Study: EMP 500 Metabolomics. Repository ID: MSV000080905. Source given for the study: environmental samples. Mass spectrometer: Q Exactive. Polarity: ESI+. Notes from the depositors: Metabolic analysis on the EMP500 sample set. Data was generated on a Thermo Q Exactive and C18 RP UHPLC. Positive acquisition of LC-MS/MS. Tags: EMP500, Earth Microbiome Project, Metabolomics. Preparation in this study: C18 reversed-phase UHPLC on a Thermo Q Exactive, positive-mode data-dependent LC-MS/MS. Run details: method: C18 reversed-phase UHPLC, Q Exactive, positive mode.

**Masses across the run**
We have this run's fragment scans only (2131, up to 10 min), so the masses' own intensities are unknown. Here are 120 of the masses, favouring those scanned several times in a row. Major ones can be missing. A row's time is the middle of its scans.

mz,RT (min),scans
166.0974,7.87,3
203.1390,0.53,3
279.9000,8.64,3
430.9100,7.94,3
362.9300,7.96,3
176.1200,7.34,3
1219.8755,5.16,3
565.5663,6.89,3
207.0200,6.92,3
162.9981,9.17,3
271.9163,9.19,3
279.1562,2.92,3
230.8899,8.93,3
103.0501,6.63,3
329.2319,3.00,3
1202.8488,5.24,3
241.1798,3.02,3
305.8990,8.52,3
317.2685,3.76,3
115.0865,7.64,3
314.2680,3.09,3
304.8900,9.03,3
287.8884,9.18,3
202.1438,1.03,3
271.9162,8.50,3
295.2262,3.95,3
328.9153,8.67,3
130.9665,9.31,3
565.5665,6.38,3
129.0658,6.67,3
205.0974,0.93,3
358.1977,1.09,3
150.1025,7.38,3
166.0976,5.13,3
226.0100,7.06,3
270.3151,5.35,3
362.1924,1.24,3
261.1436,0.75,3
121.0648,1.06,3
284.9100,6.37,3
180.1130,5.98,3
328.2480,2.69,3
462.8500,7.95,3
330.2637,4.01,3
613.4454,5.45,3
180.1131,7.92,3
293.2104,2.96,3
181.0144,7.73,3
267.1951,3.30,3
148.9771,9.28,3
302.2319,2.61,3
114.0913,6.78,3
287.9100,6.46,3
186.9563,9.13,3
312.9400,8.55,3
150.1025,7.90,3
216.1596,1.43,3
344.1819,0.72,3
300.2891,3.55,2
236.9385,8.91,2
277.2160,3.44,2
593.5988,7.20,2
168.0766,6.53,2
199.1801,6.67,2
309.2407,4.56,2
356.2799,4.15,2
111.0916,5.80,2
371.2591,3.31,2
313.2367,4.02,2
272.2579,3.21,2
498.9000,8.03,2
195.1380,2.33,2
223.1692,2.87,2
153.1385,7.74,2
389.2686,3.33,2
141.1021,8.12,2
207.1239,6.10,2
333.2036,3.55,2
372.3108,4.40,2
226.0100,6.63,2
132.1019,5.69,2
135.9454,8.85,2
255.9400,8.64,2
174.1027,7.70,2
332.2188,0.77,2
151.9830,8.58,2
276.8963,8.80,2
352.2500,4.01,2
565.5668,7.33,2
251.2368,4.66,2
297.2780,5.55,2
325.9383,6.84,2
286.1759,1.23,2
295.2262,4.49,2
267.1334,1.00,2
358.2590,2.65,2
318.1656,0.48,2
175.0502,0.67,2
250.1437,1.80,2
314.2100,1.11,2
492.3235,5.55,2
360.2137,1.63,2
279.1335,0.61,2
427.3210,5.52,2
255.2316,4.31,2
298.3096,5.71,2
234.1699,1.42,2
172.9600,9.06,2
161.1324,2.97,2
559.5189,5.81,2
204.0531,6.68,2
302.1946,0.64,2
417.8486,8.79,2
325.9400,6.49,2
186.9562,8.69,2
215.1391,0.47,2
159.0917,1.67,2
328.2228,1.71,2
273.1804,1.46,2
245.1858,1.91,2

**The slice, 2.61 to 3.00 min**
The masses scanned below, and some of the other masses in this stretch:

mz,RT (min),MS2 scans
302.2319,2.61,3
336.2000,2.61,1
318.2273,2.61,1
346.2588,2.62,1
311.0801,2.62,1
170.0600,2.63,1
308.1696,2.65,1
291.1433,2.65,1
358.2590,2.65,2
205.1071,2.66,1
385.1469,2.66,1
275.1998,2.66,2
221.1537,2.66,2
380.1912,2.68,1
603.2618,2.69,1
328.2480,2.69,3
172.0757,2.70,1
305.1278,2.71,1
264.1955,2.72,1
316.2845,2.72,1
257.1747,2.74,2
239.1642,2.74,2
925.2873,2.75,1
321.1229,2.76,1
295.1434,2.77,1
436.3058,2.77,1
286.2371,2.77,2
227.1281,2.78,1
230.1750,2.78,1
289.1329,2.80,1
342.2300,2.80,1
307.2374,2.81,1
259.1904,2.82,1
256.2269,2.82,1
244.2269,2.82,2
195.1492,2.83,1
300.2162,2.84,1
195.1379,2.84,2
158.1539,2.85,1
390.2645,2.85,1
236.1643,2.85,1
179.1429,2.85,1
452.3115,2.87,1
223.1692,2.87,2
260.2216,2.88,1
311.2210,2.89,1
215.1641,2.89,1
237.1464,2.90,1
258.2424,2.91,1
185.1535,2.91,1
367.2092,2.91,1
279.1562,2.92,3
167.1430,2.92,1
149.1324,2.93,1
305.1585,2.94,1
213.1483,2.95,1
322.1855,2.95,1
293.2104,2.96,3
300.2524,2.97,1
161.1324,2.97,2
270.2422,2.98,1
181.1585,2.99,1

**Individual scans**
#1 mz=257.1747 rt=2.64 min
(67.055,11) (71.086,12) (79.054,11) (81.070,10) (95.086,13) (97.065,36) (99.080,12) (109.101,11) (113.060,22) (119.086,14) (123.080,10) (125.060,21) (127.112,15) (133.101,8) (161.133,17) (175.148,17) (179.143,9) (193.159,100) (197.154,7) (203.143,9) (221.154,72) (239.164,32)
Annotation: The ion is C14H25O4+.
Assigned peaks: m/z 67.055 C5H7+ loss of C9H18O4 | m/z 71.086 C5H11+ loss of C9H14O4 | m/z 79.054 C6H7+ loss of C8H18O4 | m/z 81.070 C6H9+ loss of C8H16O4 | m/z 95.086 C7H11+ loss of C7H14O4 | m/z 97.065 C6H9O+ loss of C8H16O3 | m/z 99.080 C6H11O+ loss of C8H14O3 | m/z 109.101 C8H13+ loss of C6H12O4 | m/z 113.060 C6H9O2+ loss of C8H16O2 | m/z 119.086 C9H11+ | m/z 123.080 C8H11O+ loss of C6H14O3 | m/z 125.060 C7H9O2+ loss of C7H16O2 | m/z 127.112 C8H15O+ loss of C6H10O3 | m/z 133.101 C10H13+ | m/z 161.133 C12H17+ | m/z 175.148 C13H19+ | m/z 179.143 C12H19O+ loss of C2H6O3 | m/z 193.159 C13H21O+ loss of CH2O2 + H2O | m/z 197.154 C12H21O2+ loss of C2H4O2 | m/z 203.143 C14H19O+ loss of 3 H2O | m/z 221.154 C14H21O2+ loss of 2 H2O | m/z 239.164 C14H23O3+ loss of H2O

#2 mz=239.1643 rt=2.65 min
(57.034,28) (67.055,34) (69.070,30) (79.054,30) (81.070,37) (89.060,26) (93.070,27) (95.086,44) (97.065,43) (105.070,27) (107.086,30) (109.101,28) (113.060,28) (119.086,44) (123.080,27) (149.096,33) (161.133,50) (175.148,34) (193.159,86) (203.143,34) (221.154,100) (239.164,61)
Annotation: Level 3: related to the [M+H]+ ion of 1-methyl-4-(6-methylhept-5-en-2-yl)-2,3-dioxabicyclo[2.2.2]oct-5-ene, CC(C)=CCCC(C)C12C=CC(C)(CC1)OO2, with +O -CH2 (+1.9793 Da). Ion C14H23O3+, neutral C14H22O3. The formula is firmer than the structure.
Assigned peaks: m/z 57.034 C3H5O+ loss of C11H18O2 | m/z 67.055 C5H7+ loss of C9H16O3 | m/z 69.070 C5H9+ loss of C9H14O3 | m/z 79.054 C6H7+ loss of C8H16O3 | m/z 81.070 C6H9+ loss of C8H14O3 | m/z 93.070 C7H9+ loss of C7H14O3 | m/z 95.086 C7H11+ loss of C7H12O3 | m/z 97.065 C6H9O+ loss of C8H14O2 | m/z 105.070 C8H9+ loss of C6H14O3 | m/z 107.086 C8H11+ loss of C6H12O3 | m/z 109.101 C8H13+ loss of C6H10O3 | m/z 113.060 C6H9O2+ loss of C8H14O | m/z 119.086 C9H11+ loss of C5H12O3 | m/z 123.080 C8H11O+ loss of C6H12O2 | m/z 149.096 C10H13O+ loss of C4H10O2 | m/z 161.133 C12H17+ loss of C2H6O3 | m/z 175.148 C13H19+ loss of CH2O2 + H2O | m/z 193.159 C13H21O+ loss of CH2O2 | m/z 203.143 C14H19O+ loss of 2 H2O | m/z 221.154 C14H21O2+ loss of H2O | m/z 239.164 C14H23O3+ (precursor)

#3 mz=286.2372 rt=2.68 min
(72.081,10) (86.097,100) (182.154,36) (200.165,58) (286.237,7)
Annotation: The ion is C16H32NO3+.
Assigned peaks: m/z 72.081 C4H10N+ | m/z 86.097 C5H12N+ | m/z 182.154 C11H20NO+ loss of C5H12O2 | m/z 200.165 C11H22NO2+ loss of C5H10O | m/z 286.237 C16H32NO3+ (precursor)

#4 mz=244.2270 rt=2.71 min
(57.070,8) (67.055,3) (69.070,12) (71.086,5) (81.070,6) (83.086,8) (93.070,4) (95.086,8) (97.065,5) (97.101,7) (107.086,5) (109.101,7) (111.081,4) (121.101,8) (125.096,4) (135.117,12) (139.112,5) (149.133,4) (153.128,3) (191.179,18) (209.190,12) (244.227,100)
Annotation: The ion is C14H30NO2+. Class: Fatty Acyls.
Assigned peaks: m/z 57.070 C4H9+ loss of C10H21NO2 | m/z 67.055 C5H7+ | m/z 69.070 C5H9+ loss of C9H21NO2 | m/z 71.086 C5H11+ loss of C9H19NO2 | m/z 81.070 C6H9+ | m/z 83.086 C6H11+ loss of C8H19NO2 | m/z 93.070 C7H9+ | m/z 95.086 C7H11+ | m/z 97.065 C6H9O+ | m/z 97.101 C7H13+ loss of C7H17NO2 | m/z 107.086 C8H11+ | m/z 109.101 C8H13+ | m/z 111.081 C7H11O+ | m/z 121.101 C9H13+ | m/z 125.096 C8H13O+ | m/z 149.133 C11H17+ | m/z 191.179 C14H23+ loss of 2 H2O + NH3 | m/z 209.190 C14H25O+ loss of H2O + NH3 | m/z 244.227 C14H30NO2+ (precursor)

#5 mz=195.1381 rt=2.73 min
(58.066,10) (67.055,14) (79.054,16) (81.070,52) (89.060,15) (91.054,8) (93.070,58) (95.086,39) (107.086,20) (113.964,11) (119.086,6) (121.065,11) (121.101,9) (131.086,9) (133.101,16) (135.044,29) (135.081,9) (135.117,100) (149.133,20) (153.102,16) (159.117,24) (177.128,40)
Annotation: The ion is C12H19O2+. Class: Lactones.
Assigned peaks: m/z 67.055 C5H7+ loss of C7H12O2 | m/z 79.054 C6H7+ loss of C6H12O2 | m/z 81.070 C6H9+ loss of C6H10O2 | m/z 91.054 C7H7+ loss of C5H12O2 | m/z 93.070 C7H9+ loss of C5H10O2 | m/z 95.086 C7H11+ loss of C5H8O2 | m/z 107.086 C8H11+ loss of C4H8O2 | m/z 119.086 C9H11+ loss of C3H8O2 | m/z 121.065 C8H9O+ loss of C4H10O | m/z 121.101 C9H13+ loss of C3H6O2 | m/z 131.086 C10H11+ | m/z 133.101 C10H13+ loss of C2H6O2 | m/z 135.081 C9H11O+ loss of C3H8O | m/z 135.117 C10H15+ loss of C2H4O2 | m/z 149.133 C11H17+ loss of CH2O2 | m/z 159.117 C12H15+ loss of 2 H2O | m/z 177.128 C12H17O+ loss of H2O

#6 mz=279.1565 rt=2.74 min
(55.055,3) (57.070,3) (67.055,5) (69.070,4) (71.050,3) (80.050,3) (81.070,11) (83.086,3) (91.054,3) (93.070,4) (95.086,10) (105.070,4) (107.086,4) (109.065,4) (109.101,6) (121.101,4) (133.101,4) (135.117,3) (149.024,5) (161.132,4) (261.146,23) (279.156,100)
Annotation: The ion is C14H24NaO4+. This ion alone may not settle the call.
Assigned peaks: m/z 55.055 C4H7+ | m/z 57.070 C4H9+ | m/z 67.055 C5H7+ | m/z 69.070 C5H9+ | m/z 71.050 C4H7O+ | m/z 81.070 C6H9+ loss of C8H15NaO4 | m/z 83.086 C6H11+ loss of C8H13NaO4 | m/z 91.054 C7H7+ | m/z 93.070 C7H9+ loss of C7H15NaO4 | m/z 95.086 C7H11+ loss of C7H13NaO4 | m/z 105.070 C8H9+ | m/z 107.086 C8H11+ loss of C6H13NaO4 | m/z 109.065 C7H9O+ loss of C7H15NaO3 | m/z 109.101 C8H13+ loss of C6H11NaO4 | m/z 121.101 C9H13+ loss of C5H11NaO4 | m/z 133.101 C10H13+ | m/z 135.117 C10H15+ loss of C4H9NaO4 | m/z 161.132 C12H17+ | m/z 261.146 C14H22NaO3+ loss of H2O | m/z 279.156 C14H24NaO4+ (precursor)

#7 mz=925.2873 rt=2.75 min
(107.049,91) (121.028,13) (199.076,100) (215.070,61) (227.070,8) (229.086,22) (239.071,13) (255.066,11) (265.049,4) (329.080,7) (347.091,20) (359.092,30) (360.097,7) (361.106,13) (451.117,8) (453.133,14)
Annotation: Ion C56H45O13+, likely [M+H]+ of C56H44O13; structure open. Class: 2-arylbenzofuran flavonoids.
Assigned peaks: m/z 107.049 C7H7O+ | m/z 121.028 C7H5O2+ | m/z 199.076 C13H11O2+ | m/z 215.070 C13H11O3+ | m/z 227.070 C14H11O3+ | m/z 229.086 C14H13O3+ | m/z 239.071 C15H11O3+ | m/z 255.066 C15H11O4+ | m/z 265.049 C16H9O4+ | m/z 329.080 C21H13O4+ | m/z 347.091 C21H15O5+ | m/z 359.092 C22H15O5+ | m/z 361.106 C22H17O5+ | m/z 451.117 C28H19O6+ | m/z 453.133 C28H21O6+
Structure candidates for C56H44O13 [M+H]+, most likely first: Kobophenol A, Oc1ccc(C2Oc3cc(O)cc(C4c5c(cc(O)cc5C5C(c6ccc(O)cc6)OC(c6ccc(O)cc6)C5c5cc(O)cc(O)c5)OC4c4ccc(O)cc4)c3C2c2cc(O)cc(O)c2)cc1: 23% | Oc1ccc(C(O)C2c3c(C4c5cc(O)cc6c5C(c5cc(O)cc(O)c5C4c4ccc(O)cc4)C(c4ccc(O)cc4)O6)c(O)cc(O)c3C(c3ccc(O)cc3)C2c2cc(O)cc(O)c2)cc1: 6% | other: 71%

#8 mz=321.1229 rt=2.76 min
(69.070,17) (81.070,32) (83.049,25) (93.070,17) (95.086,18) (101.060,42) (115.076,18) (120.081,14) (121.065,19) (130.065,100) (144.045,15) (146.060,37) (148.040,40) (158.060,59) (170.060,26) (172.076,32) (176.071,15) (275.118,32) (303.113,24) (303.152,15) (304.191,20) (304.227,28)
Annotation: Ion C19H17N2O3+, likely [M+H]+ of C19H16N2O3; structure open.
Assigned peaks: m/z 69.070 C5H9+ | m/z 81.070 C6H9+ | m/z 83.049 C5H7O+ | m/z 93.070 C7H9+ | m/z 95.086 C7H11+ | m/z 101.060 C5H9O2+ | m/z 120.081 C8H10N+ | m/z 121.065 C8H9O+ | m/z 130.065 C9H8N+ loss of C10H9NO3 | m/z 144.045 C9H6NO+ loss of C10H11NO2 | m/z 146.060 C9H8NO+ loss of C10H9NO2 | m/z 148.040 C8H6NO2+ loss of C11H11NO | m/z 158.060 C10H8NO+ loss of C9H9NO2 | m/z 170.060 C11H8NO+ loss of C8H9NO2 | m/z 172.076 C11H10NO+ loss of C8H7NO2 | m/z 176.071 C10H10NO2+ loss of C9H7NO | m/z 275.118 C18H15N2O+ loss of CH2O2 | m/z 303.113 C19H15N2O2+ loss of H2O
Structure candidates for C19H16N2O3 [M+H]+, most likely first: 3-(1H-indol-3-yl)-2-(1-oxoisoindolin-2-yl)propanoic acid, O=C(O)C(Cc1c[nH]c2ccccc12)N1Cc2ccccc2C1=O: 15% | N=C1C(c2ccccc2)=C(O)CN1c1cccc(C=CC(=O)O)c1: 8% | other: 77%

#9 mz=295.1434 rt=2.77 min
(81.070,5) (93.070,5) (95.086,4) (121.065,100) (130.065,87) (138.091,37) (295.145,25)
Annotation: The ion is C18H19N2O2+. Class: Indoles and derivatives.
Assigned peaks: m/z 81.070 C6H9+ | m/z 93.070 C7H9+ | m/z 95.086 C7H11+ | m/z 121.065 C8H9O+ loss of C10H10N2O | m/z 130.065 C9H8N+ loss of C9H11NO2 | m/z 138.091 C8H12NO+ loss of C10H7NO | m/z 295.145 C18H19N2O2+ (precursor)

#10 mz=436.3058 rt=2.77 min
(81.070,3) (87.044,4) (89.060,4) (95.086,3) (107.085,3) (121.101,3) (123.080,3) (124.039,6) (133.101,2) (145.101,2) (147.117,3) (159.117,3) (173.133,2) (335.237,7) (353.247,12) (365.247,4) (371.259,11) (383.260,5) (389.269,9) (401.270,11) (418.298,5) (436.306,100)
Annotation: The ion is C25H42NO5+.
Assigned peaks: m/z 81.070 C6H9+ | m/z 87.044 C4H7O2+ | m/z 95.086 C7H11+ | m/z 107.085 C8H11+ | m/z 121.101 C9H13+ | m/z 123.080 C8H11O+ | m/z 133.101 C10H13+ | m/z 145.101 C11H13+ | m/z 147.117 C11H15+ | m/z 159.117 C12H15+ | m/z 173.133 C13H17+ | m/z 335.237 C24H31O+ | m/z 353.247 C24H33O2+ | m/z 365.247 C25H33O2+ | m/z 371.259 C24H35O3+ | m/z 383.260 C25H35O3+ loss of 2 H2O + NH3 | m/z 389.269 C24H37O4+ loss of CH5NO | m/z 401.270 C25H37O4+ loss of H2O + NH3 | m/z 436.306 C25H42NO5+ (precursor)

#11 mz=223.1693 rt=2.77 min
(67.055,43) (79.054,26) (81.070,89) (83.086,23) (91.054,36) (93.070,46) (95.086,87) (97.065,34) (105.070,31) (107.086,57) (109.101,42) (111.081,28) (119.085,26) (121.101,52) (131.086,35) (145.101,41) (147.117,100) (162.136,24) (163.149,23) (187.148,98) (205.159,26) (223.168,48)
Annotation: The ion is C14H23O2+.
Assigned peaks: m/z 67.055 C5H7+ loss of C9H16O2 | m/z 79.054 C6H7+ loss of C8H16O2 | m/z 81.070 C6H9+ loss of C8H14O2 | m/z 83.086 C6H11+ loss of C8H12O2 | m/z 91.054 C7H7+ loss of C7H16O2 | m/z 93.070 C7H9+ loss of C7H14O2 | m/z 95.086 C7H11+ loss of C7H12O2 | m/z 97.065 C6H9O+ loss of C8H14O | m/z 105.070 C8H9+ loss of C6H14O2 | m/z 107.086 C8H11+ loss of C6H12O2 | m/z 109.101 C8H13+ loss of C6H10O2 | m/z 111.081 C7H11O+ loss of C7H12O | m/z 119.085 C9H11+ loss of C5H12O2 | m/z 121.101 C9H13+ loss of C5H10O2 | m/z 145.101 C11H13+ | m/z 147.117 C11H15+ loss of C3H8O2 | m/z 163.149 C12H19+ loss of C2H4O2 | m/z 187.148 C14H19+ loss of 2 H2O | m/z 205.159 C14H21O+ loss of H2O | m/z 223.168 C14H23O2+ (precursor)

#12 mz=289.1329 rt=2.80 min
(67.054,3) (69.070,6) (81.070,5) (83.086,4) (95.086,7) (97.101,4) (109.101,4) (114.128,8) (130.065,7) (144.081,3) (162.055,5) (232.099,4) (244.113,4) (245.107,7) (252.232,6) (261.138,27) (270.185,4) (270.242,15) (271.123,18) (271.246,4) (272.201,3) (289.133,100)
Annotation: Best ion formula, uncertain: C19H17N2O+.
Assigned peaks: m/z 67.054 C5H7+ | m/z 69.070 C5H9+ | m/z 81.070 C6H9+ | m/z 95.086 C7H11+ loss of C12H6N2O | m/z 130.065 C9H8N+ loss of C10H9NO | m/z 144.081 C10H10N+ loss of C9H7NO | m/z 232.099 C16H12N2+• | m/z 244.113 C18H14N+ loss of CH3NO | m/z 245.107 C17H13N2+ loss of C2H4O | m/z 261.138 C18H17N2+ loss of CO | m/z 271.123 C19H15N2+ loss of H2O | m/z 289.133 C19H17N2O+ (precursor)

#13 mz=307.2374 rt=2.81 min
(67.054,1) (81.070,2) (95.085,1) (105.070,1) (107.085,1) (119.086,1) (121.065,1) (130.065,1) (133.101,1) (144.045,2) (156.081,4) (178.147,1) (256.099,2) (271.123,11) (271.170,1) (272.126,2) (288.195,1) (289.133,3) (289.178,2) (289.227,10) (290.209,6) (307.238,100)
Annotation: Best ion formula, uncertain: C18H31N2O2+.
Assigned peaks: m/z 67.054 C5H7+ | m/z 81.070 C6H9+ | m/z 95.085 C7H11+ | m/z 105.070 C8H9+ | m/z 107.085 C8H11+ | m/z 119.086 C9H11+ loss of C9H20N2O2 | m/z 121.065 C8H9O+ loss of C10H22N2O | m/z 130.065 C9H8N+ | m/z 133.101 C10H13+ loss of C8H18N2O2 | m/z 144.045 C9H6NO+ | m/z 156.081 C11H10N+ | m/z 178.147 C11H18N2+• | m/z 289.227 C18H29N2O+ loss of H2O | m/z 307.238 C18H31N2O2+ (precursor)

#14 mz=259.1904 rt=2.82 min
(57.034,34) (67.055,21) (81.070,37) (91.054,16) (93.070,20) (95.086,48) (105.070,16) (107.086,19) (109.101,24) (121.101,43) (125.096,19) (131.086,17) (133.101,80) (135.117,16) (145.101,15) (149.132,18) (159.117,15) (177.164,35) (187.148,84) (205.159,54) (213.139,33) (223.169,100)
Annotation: Ion C14H27O4+, likely [M+H]+ of C14H26O4; structure open.
Assigned peaks: m/z 57.034 C3H5O+ | m/z 67.055 C5H7+ loss of C9H20O4 | m/z 81.070 C6H9+ loss of C8H18O4 | m/z 91.054 C7H7+ | m/z 93.070 C7H9+ | m/z 95.086 C7H11+ loss of C7H16O4 | m/z 105.070 C8H9+ | m/z 107.086 C8H11+ | m/z 109.101 C8H13+ loss of C6H14O4 | m/z 121.101 C9H13+ | m/z 125.096 C8H13O+ loss of C6H14O3 | m/z 131.086 C10H11+ | m/z 133.101 C10H13+ | m/z 135.117 C10H15+ | m/z 145.101 C11H13+ | m/z 149.132 C11H17+ | m/z 159.117 C12H15+ | m/z 177.164 C13H21+ | m/z 187.148 C14H19+ | m/z 205.159 C14H21O+ loss of 3 H2O | m/z 223.169 C14H23O2+ loss of 2 H2O

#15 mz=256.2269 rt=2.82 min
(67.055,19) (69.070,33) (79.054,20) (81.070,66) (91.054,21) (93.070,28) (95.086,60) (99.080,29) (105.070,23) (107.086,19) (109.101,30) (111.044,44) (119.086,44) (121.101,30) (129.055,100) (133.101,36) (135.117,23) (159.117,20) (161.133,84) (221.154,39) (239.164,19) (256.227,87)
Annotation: The ion is C15H30NO2+. This ion alone may not settle the call.
Assigned peaks: m/z 67.055 C5H7+ loss of C10H23NO2 | m/z 69.070 C5H9+ loss of C10H21NO2 | m/z 79.054 C6H7+ | m/z 81.070 C6H9+ loss of C9H21NO2 | m/z 91.054 C7H7+ | m/z 93.070 C7H9+ | m/z 95.086 C7H11+ loss of C8H19NO2 | m/z 99.080 C6H11O+ loss of C9H19NO | m/z 105.070 C8H9+ | m/z 107.086 C8H11+ | m/z 109.101 C8H13+ loss of C7H17NO2 | m/z 111.044 C6H7O2+ | m/z 119.086 C9H11+ | m/z 121.101 C9H13+ | m/z 133.101 C10H13+ | m/z 135.117 C10H15+ | m/z 161.133 C12H17+ | m/z 256.227 C15H30NO2+ (precursor)

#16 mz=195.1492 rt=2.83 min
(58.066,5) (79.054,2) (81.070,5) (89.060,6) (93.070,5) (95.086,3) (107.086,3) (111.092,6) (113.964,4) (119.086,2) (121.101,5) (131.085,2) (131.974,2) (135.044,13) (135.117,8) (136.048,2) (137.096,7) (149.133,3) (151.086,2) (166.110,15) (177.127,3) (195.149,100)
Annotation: Best ion formula, uncertain: C11H19N2O+.
Assigned peaks: m/z 58.066 C3H8N+ loss of C8H11NO | m/z 79.054 C6H7+ loss of C5H12N2O | m/z 81.070 C6H9+ loss of C5H10N2O | m/z 93.070 C7H9+ loss of C4H10N2O | m/z 95.086 C7H11+ loss of C4H8N2O | m/z 107.086 C8H11+ loss of C3H8N2O | m/z 111.092 C6H11N2+ loss of C5H8O | m/z 119.086 C9H11+ loss of C2H8N2O | m/z 121.101 C9H13+ loss of C2H6N2O | m/z 131.085 C10H11+ | m/z 135.117 C10H15+ loss of CH4N2O | m/z 137.096 C9H13O+ loss of C2H6N2 | m/z 151.086 C8H11N2O+ loss of C3H8 | m/z 166.110 C9H14N2O+• | m/z 195.149 C11H19N2O+ (precursor)

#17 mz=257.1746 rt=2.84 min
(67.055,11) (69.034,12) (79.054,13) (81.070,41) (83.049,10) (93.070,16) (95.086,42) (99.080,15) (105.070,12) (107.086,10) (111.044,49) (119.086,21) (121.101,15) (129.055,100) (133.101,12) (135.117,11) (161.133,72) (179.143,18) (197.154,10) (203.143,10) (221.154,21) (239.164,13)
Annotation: The ion is C14H25O4+.
Assigned peaks: m/z 67.055 C5H7+ loss of C9H18O4 | m/z 69.034 C4H5O+ loss of C10H20O3 | m/z 79.054 C6H7+ loss of C8H18O4 | m/z 81.070 C6H9+ loss of C8H16O4 | m/z 83.049 C5H7O+ loss of C9H18O3 | m/z 93.070 C7H9+ loss of C7H16O4 | m/z 95.086 C7H11+ loss of C7H14O4 | m/z 99.080 C6H11O+ loss of C8H14O3 | m/z 105.070 C8H9+ | m/z 107.086 C8H11+ loss of C6H14O4 | m/z 111.044 C6H7O2+ loss of C8H18O2 | m/z 119.086 C9H11+ | m/z 121.101 C9H13+ loss of C5H12O4 | m/z 129.055 C6H9O3+ loss of C8H16O | m/z 133.101 C10H13+ | m/z 135.117 C10H15+ loss of C4H10O4 | m/z 161.133 C12H17+ | m/z 179.143 C12H19O+ loss of C2H6O3 | m/z 197.154 C12H21O2+ loss of C2H4O2 | m/z 203.143 C14H19O+ loss of 3 H2O | m/z 221.154 C14H21O2+ loss of 2 H2O | m/z 239.164 C14H23O3+ loss of H2O

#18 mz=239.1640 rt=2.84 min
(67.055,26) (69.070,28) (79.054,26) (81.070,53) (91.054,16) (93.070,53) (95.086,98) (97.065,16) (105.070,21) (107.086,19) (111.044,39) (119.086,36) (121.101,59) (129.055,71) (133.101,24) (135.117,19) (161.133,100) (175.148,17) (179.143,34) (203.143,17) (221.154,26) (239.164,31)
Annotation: The ion is C14H23O3+.
Assigned peaks: m/z 67.055 C5H7+ loss of C9H16O3 | m/z 69.070 C5H9+ loss of C9H14O3 | m/z 79.054 C6H7+ loss of C8H16O3 | m/z 81.070 C6H9+ loss of C8H14O3 | m/z 91.054 C7H7+ loss of C7H16O3 | m/z 93.070 C7H9+ loss of C7H14O3 | m/z 95.086 C7H11+ loss of C7H12O3 | m/z 97.065 C6H9O+ loss of C8H14O2 | m/z 105.070 C8H9+ loss of C6H14O3 | m/z 107.086 C8H11+ loss of C6H12O3 | m/z 111.044 C6H7O2+ loss of C8H16O | m/z 119.086 C9H11+ loss of C5H12O3 | m/z 121.101 C9H13+ loss of C5H10O3 | m/z 129.055 C6H9O3+ loss of C8H14 | m/z 133.101 C10H13+ loss of C4H10O3 | m/z 135.117 C10H15+ loss of C4H8O3 | m/z 161.133 C12H17+ loss of C2H6O3 | m/z 175.148 C13H19+ loss of CH2O2 + H2O | m/z 179.143 C12H19O+ loss of C2H4O2 | m/z 203.143 C14H19O+ loss of 2 H2O | m/z 221.154 C14H21O2+ loss of H2O | m/z 239.164 C14H23O3+ (precursor)

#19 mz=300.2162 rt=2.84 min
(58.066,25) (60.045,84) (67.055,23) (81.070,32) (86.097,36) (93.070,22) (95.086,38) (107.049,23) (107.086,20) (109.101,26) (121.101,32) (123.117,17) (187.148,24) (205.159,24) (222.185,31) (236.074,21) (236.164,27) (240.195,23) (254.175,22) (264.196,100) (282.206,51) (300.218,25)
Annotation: Ion C16H30NO4+, likely [M+H]+ of C16H29NO4; structure open.
Assigned peaks: m/z 58.066 C3H8N+ | m/z 60.045 C2H6NO+ | m/z 67.055 C5H7+ | m/z 81.070 C6H9+ | m/z 86.097 C5H12N+ | m/z 93.070 C7H9+ | m/z 95.086 C7H11+ | m/z 107.049 C7H7O+ | m/z 107.086 C8H11+ loss of C8H19NO4 | m/z 109.101 C8H13+ loss of C8H17NO4 | m/z 121.101 C9H13+ loss of C7H17NO4 | m/z 123.117 C9H15+ loss of C7H15NO4 | m/z 187.148 C14H19+ | m/z 205.159 C14H21O+ | m/z 222.185 C14H24NO+ loss of C2H6O3 | m/z 236.164 C14H22NO2+ | m/z 240.195 C14H26NO2+ loss of C2H4O2 | m/z 254.175 C14H24NO3+ loss of C2H6O | m/z 264.196 C16H26NO2+ loss of 2 H2O | m/z 282.206 C16H28NO3+ loss of H2O | m/z 300.218 C16H30NO4+ (precursor)

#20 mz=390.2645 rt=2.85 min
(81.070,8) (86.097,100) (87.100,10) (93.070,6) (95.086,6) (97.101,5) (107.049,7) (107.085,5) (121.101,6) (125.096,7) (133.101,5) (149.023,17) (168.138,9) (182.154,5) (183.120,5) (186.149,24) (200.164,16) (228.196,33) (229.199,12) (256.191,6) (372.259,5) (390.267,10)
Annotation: Tentative formulas, best first: C23H36NO4+ 0.61. Assuming C23H36NO4+: fragments: 256.191 C14H26NO3+, 228.196 C13H26NO2+, 200.164 C11H22NO2+, 186.149 C10H20NO2+, 182.154 C11H20NO+, 168.138 C10H18NO+, 149.023 C8H5O3+, 133.101 C10H13+, 125.096 C8H13O+, 121.101 C9H13+, 107.085 C8H11+, 107.049 C7H7O+, 97.101 C7H13+, 95.086 C7H11+, 93.070 C7H9+, 86.097 C5H12N+, 81.070 C6H9+.

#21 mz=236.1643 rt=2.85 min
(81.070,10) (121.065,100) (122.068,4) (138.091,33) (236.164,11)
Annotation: [M+H]+ of C14H21NO2; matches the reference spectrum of CCCCCC(=O)NCCc1ccc(O)cc1.
Assigned peaks: m/z 81.070 C6H9+ loss of C8H13NO2 | m/z 121.065 C8H9O+ (piece *CCc1ccc(O)cc1) | m/z 138.091 C8H12NO+ loss of C6H10O | m/z 236.164 C14H22NO2+ (precursor)

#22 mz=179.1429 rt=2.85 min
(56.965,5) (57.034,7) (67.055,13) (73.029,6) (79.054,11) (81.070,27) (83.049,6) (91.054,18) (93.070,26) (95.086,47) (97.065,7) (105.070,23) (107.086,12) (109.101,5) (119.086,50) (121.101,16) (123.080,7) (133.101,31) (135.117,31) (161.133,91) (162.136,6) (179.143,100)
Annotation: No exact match. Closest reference: 10-Hydroxydecanoic acid, O=C(O)CCCCCCCCCO ([M+H-2H2O]+ 153.1274), shifted by +26.0157 (+C2H2). Ion formula C12H19O+. Most simply C2H2 more (two carbons and a double bond), position undetermined. The link is tentative.
Assigned peaks: m/z 57.034 C3H5O+ loss of C9H14 | m/z 67.055 C5H7+ loss of C7H12O | m/z 79.054 C6H7+ loss of C6H12O | m/z 81.070 C6H9+ loss of C6H10O | m/z 83.049 C5H7O+ loss of C7H12 | m/z 91.054 C7H7+ loss of C5H12O | m/z 93.070 C7H9+ loss of C5H10O | m/z 95.086 C7H11+ loss of C5H8O | m/z 97.065 C6H9O+ loss of C6H10 | m/z 105.070 C8H9+ loss of C4H10O | m/z 107.086 C8H11+ loss of C4H8O | m/z 109.101 C8H13+ loss of C4H6O | m/z 119.086 C9H11+ loss of C3H8O | m/z 121.101 C9H13+ loss of C3H6O | m/z 123.080 C8H11O+ loss of C4H8 | m/z 133.101 C10H13+ loss of C2H6O | m/z 135.117 C10H15+ loss of C2H4O | m/z 161.133 C12H17+ loss of H2O | m/z 179.143 C12H19O+ (precursor)

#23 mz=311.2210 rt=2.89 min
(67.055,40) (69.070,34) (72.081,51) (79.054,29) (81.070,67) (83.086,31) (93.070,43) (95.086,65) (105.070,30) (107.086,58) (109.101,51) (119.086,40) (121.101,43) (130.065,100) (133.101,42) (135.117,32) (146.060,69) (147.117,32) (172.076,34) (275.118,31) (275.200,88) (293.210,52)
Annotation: The ion is C18H31O4+.
Assigned peaks: m/z 67.055 C5H7+ | m/z 69.070 C5H9+ | m/z 79.054 C6H7+ | m/z 81.070 C6H9+ | m/z 83.086 C6H11+ | m/z 93.070 C7H9+ | m/z 95.086 C7H11+ | m/z 105.070 C8H9+ | m/z 107.086 C8H11+ | m/z 109.101 C8H13+ | m/z 119.086 C9H11+ loss of C9H20O4 | m/z 121.101 C9H13+ loss of C9H18O4 | m/z 133.101 C10H13+ loss of C8H18O4 | m/z 135.117 C10H15+ loss of C8H16O4 | m/z 147.117 C11H15+ loss of C7H16O4 | m/z 275.200 C18H27O2+ loss of 2 H2O | m/z 293.210 C18H29O3+ loss of H2O

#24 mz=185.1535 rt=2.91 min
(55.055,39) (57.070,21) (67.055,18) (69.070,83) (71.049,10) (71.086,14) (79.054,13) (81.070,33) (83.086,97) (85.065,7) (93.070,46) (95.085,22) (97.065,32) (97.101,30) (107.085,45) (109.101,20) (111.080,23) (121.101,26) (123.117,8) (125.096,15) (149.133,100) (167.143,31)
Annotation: [M+H]+ of C11H20O2; probably delta-Undecalactone, CCCCCCC1CCCC(=O)O1 or a near isomer.
Assigned peaks: m/z 55.055 C4H7+ loss of C7H14O2 | m/z 57.070 C4H9+ loss of C7H12O2 | m/z 67.055 C5H7+ loss of C6H14O2 | m/z 69.070 C5H9+ loss of C6H12O2 | m/z 71.049 C4H7O+ loss of C7H14O | m/z 71.086 C5H11+ loss of C6H10O2 | m/z 79.054 C6H7+ | m/z 81.070 C6H9+ loss of C5H12O2 | m/z 83.086 C6H11+ loss of C5H10O2 | m/z 85.065 C5H9O+ loss of C6H12O | m/z 93.070 C7H9+ | m/z 95.085 C7H11+ loss of C4H10O2 | m/z 97.065 C6H9O+ loss of C5H12O | m/z 97.101 C7H13+ loss of C4H8O2 | m/z 107.085 C8H11+ | m/z 109.101 C8H13+ loss of C3H8O2 | m/z 111.080 C7H11O+ loss of C4H10O | m/z 121.101 C9H13+ | m/z 123.117 C9H15+ loss of C2H6O2 | m/z 125.096 C8H13O+ loss of C3H8O | m/z 149.133 C11H17+ loss of 2 H2O | m/z 167.143 C11H19O+ loss of H2O
Structure candidates, most likely first: delta-Undecalactone, CCCCCCC1CCCC(=O)O1 as [M+H]+: 31% | 11-hydroxyundecanoic acid, O=C(O)CCCCCCCCCCO as [M+H-H2O]+: 6% | CCCCCCC1(C)CCC(=O)O1 as [M+H]+: 4% | other: 59%

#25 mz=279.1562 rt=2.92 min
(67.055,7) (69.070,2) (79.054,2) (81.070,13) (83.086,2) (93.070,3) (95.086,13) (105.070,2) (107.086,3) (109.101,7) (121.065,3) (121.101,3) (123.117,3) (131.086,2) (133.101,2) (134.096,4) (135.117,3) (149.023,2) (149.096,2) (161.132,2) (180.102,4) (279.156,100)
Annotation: Best ion formula, uncertain: C14H24NaO4+.
Assigned peaks: m/z 67.055 C5H7+ | m/z 69.070 C5H9+ | m/z 79.054 C6H7+ | m/z 81.070 C6H9+ loss of C8H15NaO4 | m/z 83.086 C6H11+ loss of C8H13NaO4 | m/z 93.070 C7H9+ loss of C7H15NaO4 | m/z 95.086 C7H11+ loss of C7H13NaO4 | m/z 105.070 C8H9+ | m/z 107.086 C8H11+ loss of C6H13NaO4 | m/z 109.101 C8H13+ loss of C6H11NaO4 | m/z 121.065 C8H9O+ | m/z 121.101 C9H13+ loss of C5H11NaO4 | m/z 123.117 C9H15+ loss of C5H9NaO4 | m/z 131.086 C10H11+ | m/z 133.101 C10H13+ | m/z 135.117 C10H15+ loss of C4H9NaO4 | m/z 149.096 C10H13O+ | m/z 161.132 C12H17+ | m/z 279.156 C14H24NaO4+ (precursor)

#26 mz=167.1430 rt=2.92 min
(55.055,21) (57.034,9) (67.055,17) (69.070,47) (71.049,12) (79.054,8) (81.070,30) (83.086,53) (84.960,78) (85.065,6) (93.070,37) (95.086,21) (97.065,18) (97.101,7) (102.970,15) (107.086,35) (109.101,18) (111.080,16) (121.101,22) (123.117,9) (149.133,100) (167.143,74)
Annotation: Appears at about the same time as scan 24, and the two masses fit one molecule, C11H20O2, as [M+H]+ there and [M+H-H2O]+ here. The ion is then C11H19O+.
Assigned peaks: m/z 55.055 C4H7+ loss of C7H12O | m/z 57.034 C3H5O+ loss of C8H14 | m/z 67.055 C5H7+ loss of C6H12O | m/z 69.070 C5H9+ loss of C6H10O | m/z 71.049 C4H7O+ loss of C7H12 | m/z 79.054 C6H7+ loss of C5H12O | m/z 81.070 C6H9+ loss of C5H10O | m/z 83.086 C6H11+ loss of C5H8O | m/z 85.065 C5H9O+ loss of C6H10 | m/z 93.070 C7H9+ loss of C4H10O | m/z 95.086 C7H11+ loss of C4H8O | m/z 97.065 C6H9O+ loss of C5H10 | m/z 97.101 C7H13+ loss of C4H6O | m/z 107.086 C8H11+ loss of C3H8O | m/z 109.101 C8H13+ loss of C3H6O | m/z 111.080 C7H11O+ loss of C4H8 | m/z 121.101 C9H13+ loss of C2H6O | m/z 123.117 C9H15+ loss of C2H4O | m/z 149.133 C11H17+ loss of H2O | m/z 167.143 C11H19O+ (precursor)

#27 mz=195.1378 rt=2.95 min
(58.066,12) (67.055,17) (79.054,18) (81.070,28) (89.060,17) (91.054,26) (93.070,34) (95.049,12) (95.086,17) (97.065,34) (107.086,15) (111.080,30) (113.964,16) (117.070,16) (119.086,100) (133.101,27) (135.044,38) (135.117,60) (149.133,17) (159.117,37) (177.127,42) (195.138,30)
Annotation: The ion is C12H19O2+.
Assigned peaks: m/z 67.055 C5H7+ loss of C7H12O2 | m/z 79.054 C6H7+ loss of C6H12O2 | m/z 81.070 C6H9+ loss of C6H10O2 | m/z 91.054 C7H7+ loss of C5H12O2 | m/z 93.070 C7H9+ loss of C5H10O2 | m/z 95.049 C6H7O+ loss of C6H12O | m/z 95.086 C7H11+ loss of C5H8O2 | m/z 97.065 C6H9O+ loss of C6H10O | m/z 107.086 C8H11+ loss of C4H8O2 | m/z 111.080 C7H11O+ loss of C5H8O | m/z 117.070 C9H9+ | m/z 119.086 C9H11+ loss of C3H8O2 | m/z 133.101 C10H13+ loss of C2H6O2 | m/z 135.117 C10H15+ loss of C2H4O2 | m/z 149.133 C11H17+ loss of CH2O2 | m/z 159.117 C12H15+ loss of 2 H2O | m/z 177.127 C12H17O+ loss of H2O | m/z 195.138 C12H19O2+ (precursor)

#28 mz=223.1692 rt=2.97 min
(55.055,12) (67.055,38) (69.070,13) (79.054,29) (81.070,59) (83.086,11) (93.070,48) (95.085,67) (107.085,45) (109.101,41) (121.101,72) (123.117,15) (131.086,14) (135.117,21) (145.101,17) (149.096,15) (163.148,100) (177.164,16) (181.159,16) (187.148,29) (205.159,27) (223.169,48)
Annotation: Appears at about the same time as scan 14, and together they fit one molecule, C14H26O4, as [M+H]+ there and [M+H-2H2O]+ here. The ion is then C14H23O2+.
Assigned peaks: m/z 55.055 C4H7+ loss of C10H16O2 | m/z 67.055 C5H7+ loss of C9H16O2 | m/z 69.070 C5H9+ loss of C9H14O2 | m/z 79.054 C6H7+ loss of C8H16O2 | m/z 81.070 C6H9+ loss of C8H14O2 | m/z 83.086 C6H11+ loss of C8H12O2 | m/z 93.070 C7H9+ loss of C7H14O2 | m/z 95.085 C7H11+ loss of C7H12O2 | m/z 107.085 C8H11+ loss of C6H12O2 | m/z 109.101 C8H13+ loss of C6H10O2 | m/z 121.101 C9H13+ loss of C5H10O2 | m/z 123.117 C9H15+ loss of C5H8O2 | m/z 135.117 C10H15+ loss of C4H8O2 | m/z 145.101 C11H13+ | m/z 149.096 C10H13O+ loss of C4H10O | m/z 163.148 C12H19+ loss of C2H4O2 | m/z 177.164 C13H21+ loss of CH2O2 | m/z 181.159 C12H21O+ loss of C2H2O | m/z 187.148 C14H19+ loss of 2 H2O | m/z 205.159 C14H21O+ loss of H2O | m/z 223.169 C14H23O2+ (precursor)

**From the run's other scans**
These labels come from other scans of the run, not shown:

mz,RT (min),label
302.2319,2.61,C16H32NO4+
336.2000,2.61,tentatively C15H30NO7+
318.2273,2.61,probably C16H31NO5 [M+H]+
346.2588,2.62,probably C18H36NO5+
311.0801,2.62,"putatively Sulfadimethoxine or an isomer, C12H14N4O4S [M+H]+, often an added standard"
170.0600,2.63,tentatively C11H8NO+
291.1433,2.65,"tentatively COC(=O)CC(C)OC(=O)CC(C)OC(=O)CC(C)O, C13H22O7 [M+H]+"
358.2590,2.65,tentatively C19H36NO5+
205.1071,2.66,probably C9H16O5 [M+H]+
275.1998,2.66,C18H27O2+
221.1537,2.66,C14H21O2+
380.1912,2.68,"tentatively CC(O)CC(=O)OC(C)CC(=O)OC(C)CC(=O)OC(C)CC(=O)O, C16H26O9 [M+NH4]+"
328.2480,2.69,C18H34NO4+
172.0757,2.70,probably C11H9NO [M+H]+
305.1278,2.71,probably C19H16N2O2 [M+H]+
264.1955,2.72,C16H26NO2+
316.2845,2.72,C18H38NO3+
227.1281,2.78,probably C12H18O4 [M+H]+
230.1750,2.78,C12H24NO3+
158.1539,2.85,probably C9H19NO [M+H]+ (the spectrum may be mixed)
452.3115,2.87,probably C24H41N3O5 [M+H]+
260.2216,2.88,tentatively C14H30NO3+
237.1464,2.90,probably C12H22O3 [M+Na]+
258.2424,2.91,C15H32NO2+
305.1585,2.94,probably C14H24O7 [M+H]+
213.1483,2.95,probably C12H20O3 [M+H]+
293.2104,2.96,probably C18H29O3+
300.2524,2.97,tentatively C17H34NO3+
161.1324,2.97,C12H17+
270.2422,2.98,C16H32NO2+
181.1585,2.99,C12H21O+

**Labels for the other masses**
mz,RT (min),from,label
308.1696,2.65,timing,probably [M+NH4]+ of the molecule that gives 291.1433 (tentatively COC(=O)CC(C)OC(=O)CC(C)OC(=O)CC(C)O)
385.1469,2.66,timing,probably [M+Na]+ of the molecule that gives 380.1912 (C16H26O9)
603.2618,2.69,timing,probably [2M+Na]+ of the molecule that gives 291.1433 (tentatively COC(=O)CC(C)OC(=O)CC(C)OC(=O)CC(C)O)
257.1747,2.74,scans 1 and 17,C14H25O4+
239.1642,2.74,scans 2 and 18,probably C14H22O3 [M+H]+
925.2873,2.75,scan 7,probably C56H44O13 [M+H]+
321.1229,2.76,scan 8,probably C19H16N2O3 [M+H]+
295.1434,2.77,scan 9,C18H19N2O2+
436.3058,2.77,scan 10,C25H42NO5+
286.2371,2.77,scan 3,C16H32NO3+
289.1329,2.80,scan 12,tentatively C19H17N2O+
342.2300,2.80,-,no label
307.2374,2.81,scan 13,tentatively C18H31N2O2+
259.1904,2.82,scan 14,probably C14H26O4 [M+H]+
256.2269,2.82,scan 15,probably C15H30NO2+
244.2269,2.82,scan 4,C14H30NO2+
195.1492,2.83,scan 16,tentatively C11H19N2O+
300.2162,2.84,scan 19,probably C16H29NO4 [M+H]+
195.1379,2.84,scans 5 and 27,C12H19O2+
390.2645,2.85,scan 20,no label
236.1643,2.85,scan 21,"putatively CCCCCC(=O)NCCc1ccc(O)cc1, C14H21NO2 [M+H]+"
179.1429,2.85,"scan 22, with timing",probably [M+H-2H2O]+ of the molecule that gives 237.1464 (C12H22O3)
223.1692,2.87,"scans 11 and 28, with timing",probably [M+H-2H2O]+ of the molecule that gives 259.1904 (C14H26O4)
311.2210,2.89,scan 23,C18H31O4+
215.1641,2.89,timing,probably [M+H]+ of the molecule that gives 237.1464 (C12H22O3)
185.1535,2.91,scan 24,"likely delta-Undecalactone or an isomer, C11H20O2 [M+H]+"
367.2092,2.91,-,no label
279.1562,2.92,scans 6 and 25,probably C14H24NaO4+
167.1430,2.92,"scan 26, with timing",probably [M+H-H2O]+ of the molecule that gives 185.1535 (likely delta-Undecalactone or an isomer)
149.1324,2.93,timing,probably [M+H-2H2O]+ of the molecule that gives 185.1535 (likely delta-Undecalactone or an isomer)
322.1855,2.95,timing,probably [M+NH4]+ of the molecule that gives 305.1585 (C14H24O7)

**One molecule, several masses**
- At 2.65 min, 3 masses probably come from one molecule, tentatively COC(=O)CC(C)OC(=O)CC(C)OC(=O)CC(C)O (C13H22O7): 291.1433 [M+H]+, 308.1696 [M+NH4]+ and 603.2618 [2M+Na]+.
- At 2.68 min, 2 masses probably come from one molecule, tentatively CC(O)CC(=O)OC(C)CC(=O)OC(C)CC(=O)OC(C)CC(=O)O (C16H26O9): 380.1912 [M+NH4]+ and 385.1469 [M+Na]+.
- At 2.82 min, 2 masses probably come from one molecule, C14H26O4: 259.1904 [M+H]+ and 223.1692 [M+H-2H2O]+.
- At 2.90 min, 3 masses probably come from one molecule, C12H22O3: 237.1464 [M+Na]+, 215.1641 [M+H]+ and 179.1429 [M+H-2H2O]+.
- At 2.91 min, 3 masses probably come from one molecule, likely delta-Undecalactone or an isomer (C11H20O2): 185.1535 [M+H]+, 167.1430 [M+H-H2O]+ and 149.1324 [M+H-2H2O]+.
- At 2.94 min, 2 masses probably come from one molecule, C14H24O7: 305.1585 [M+H]+ and 322.1855 [M+NH4]+.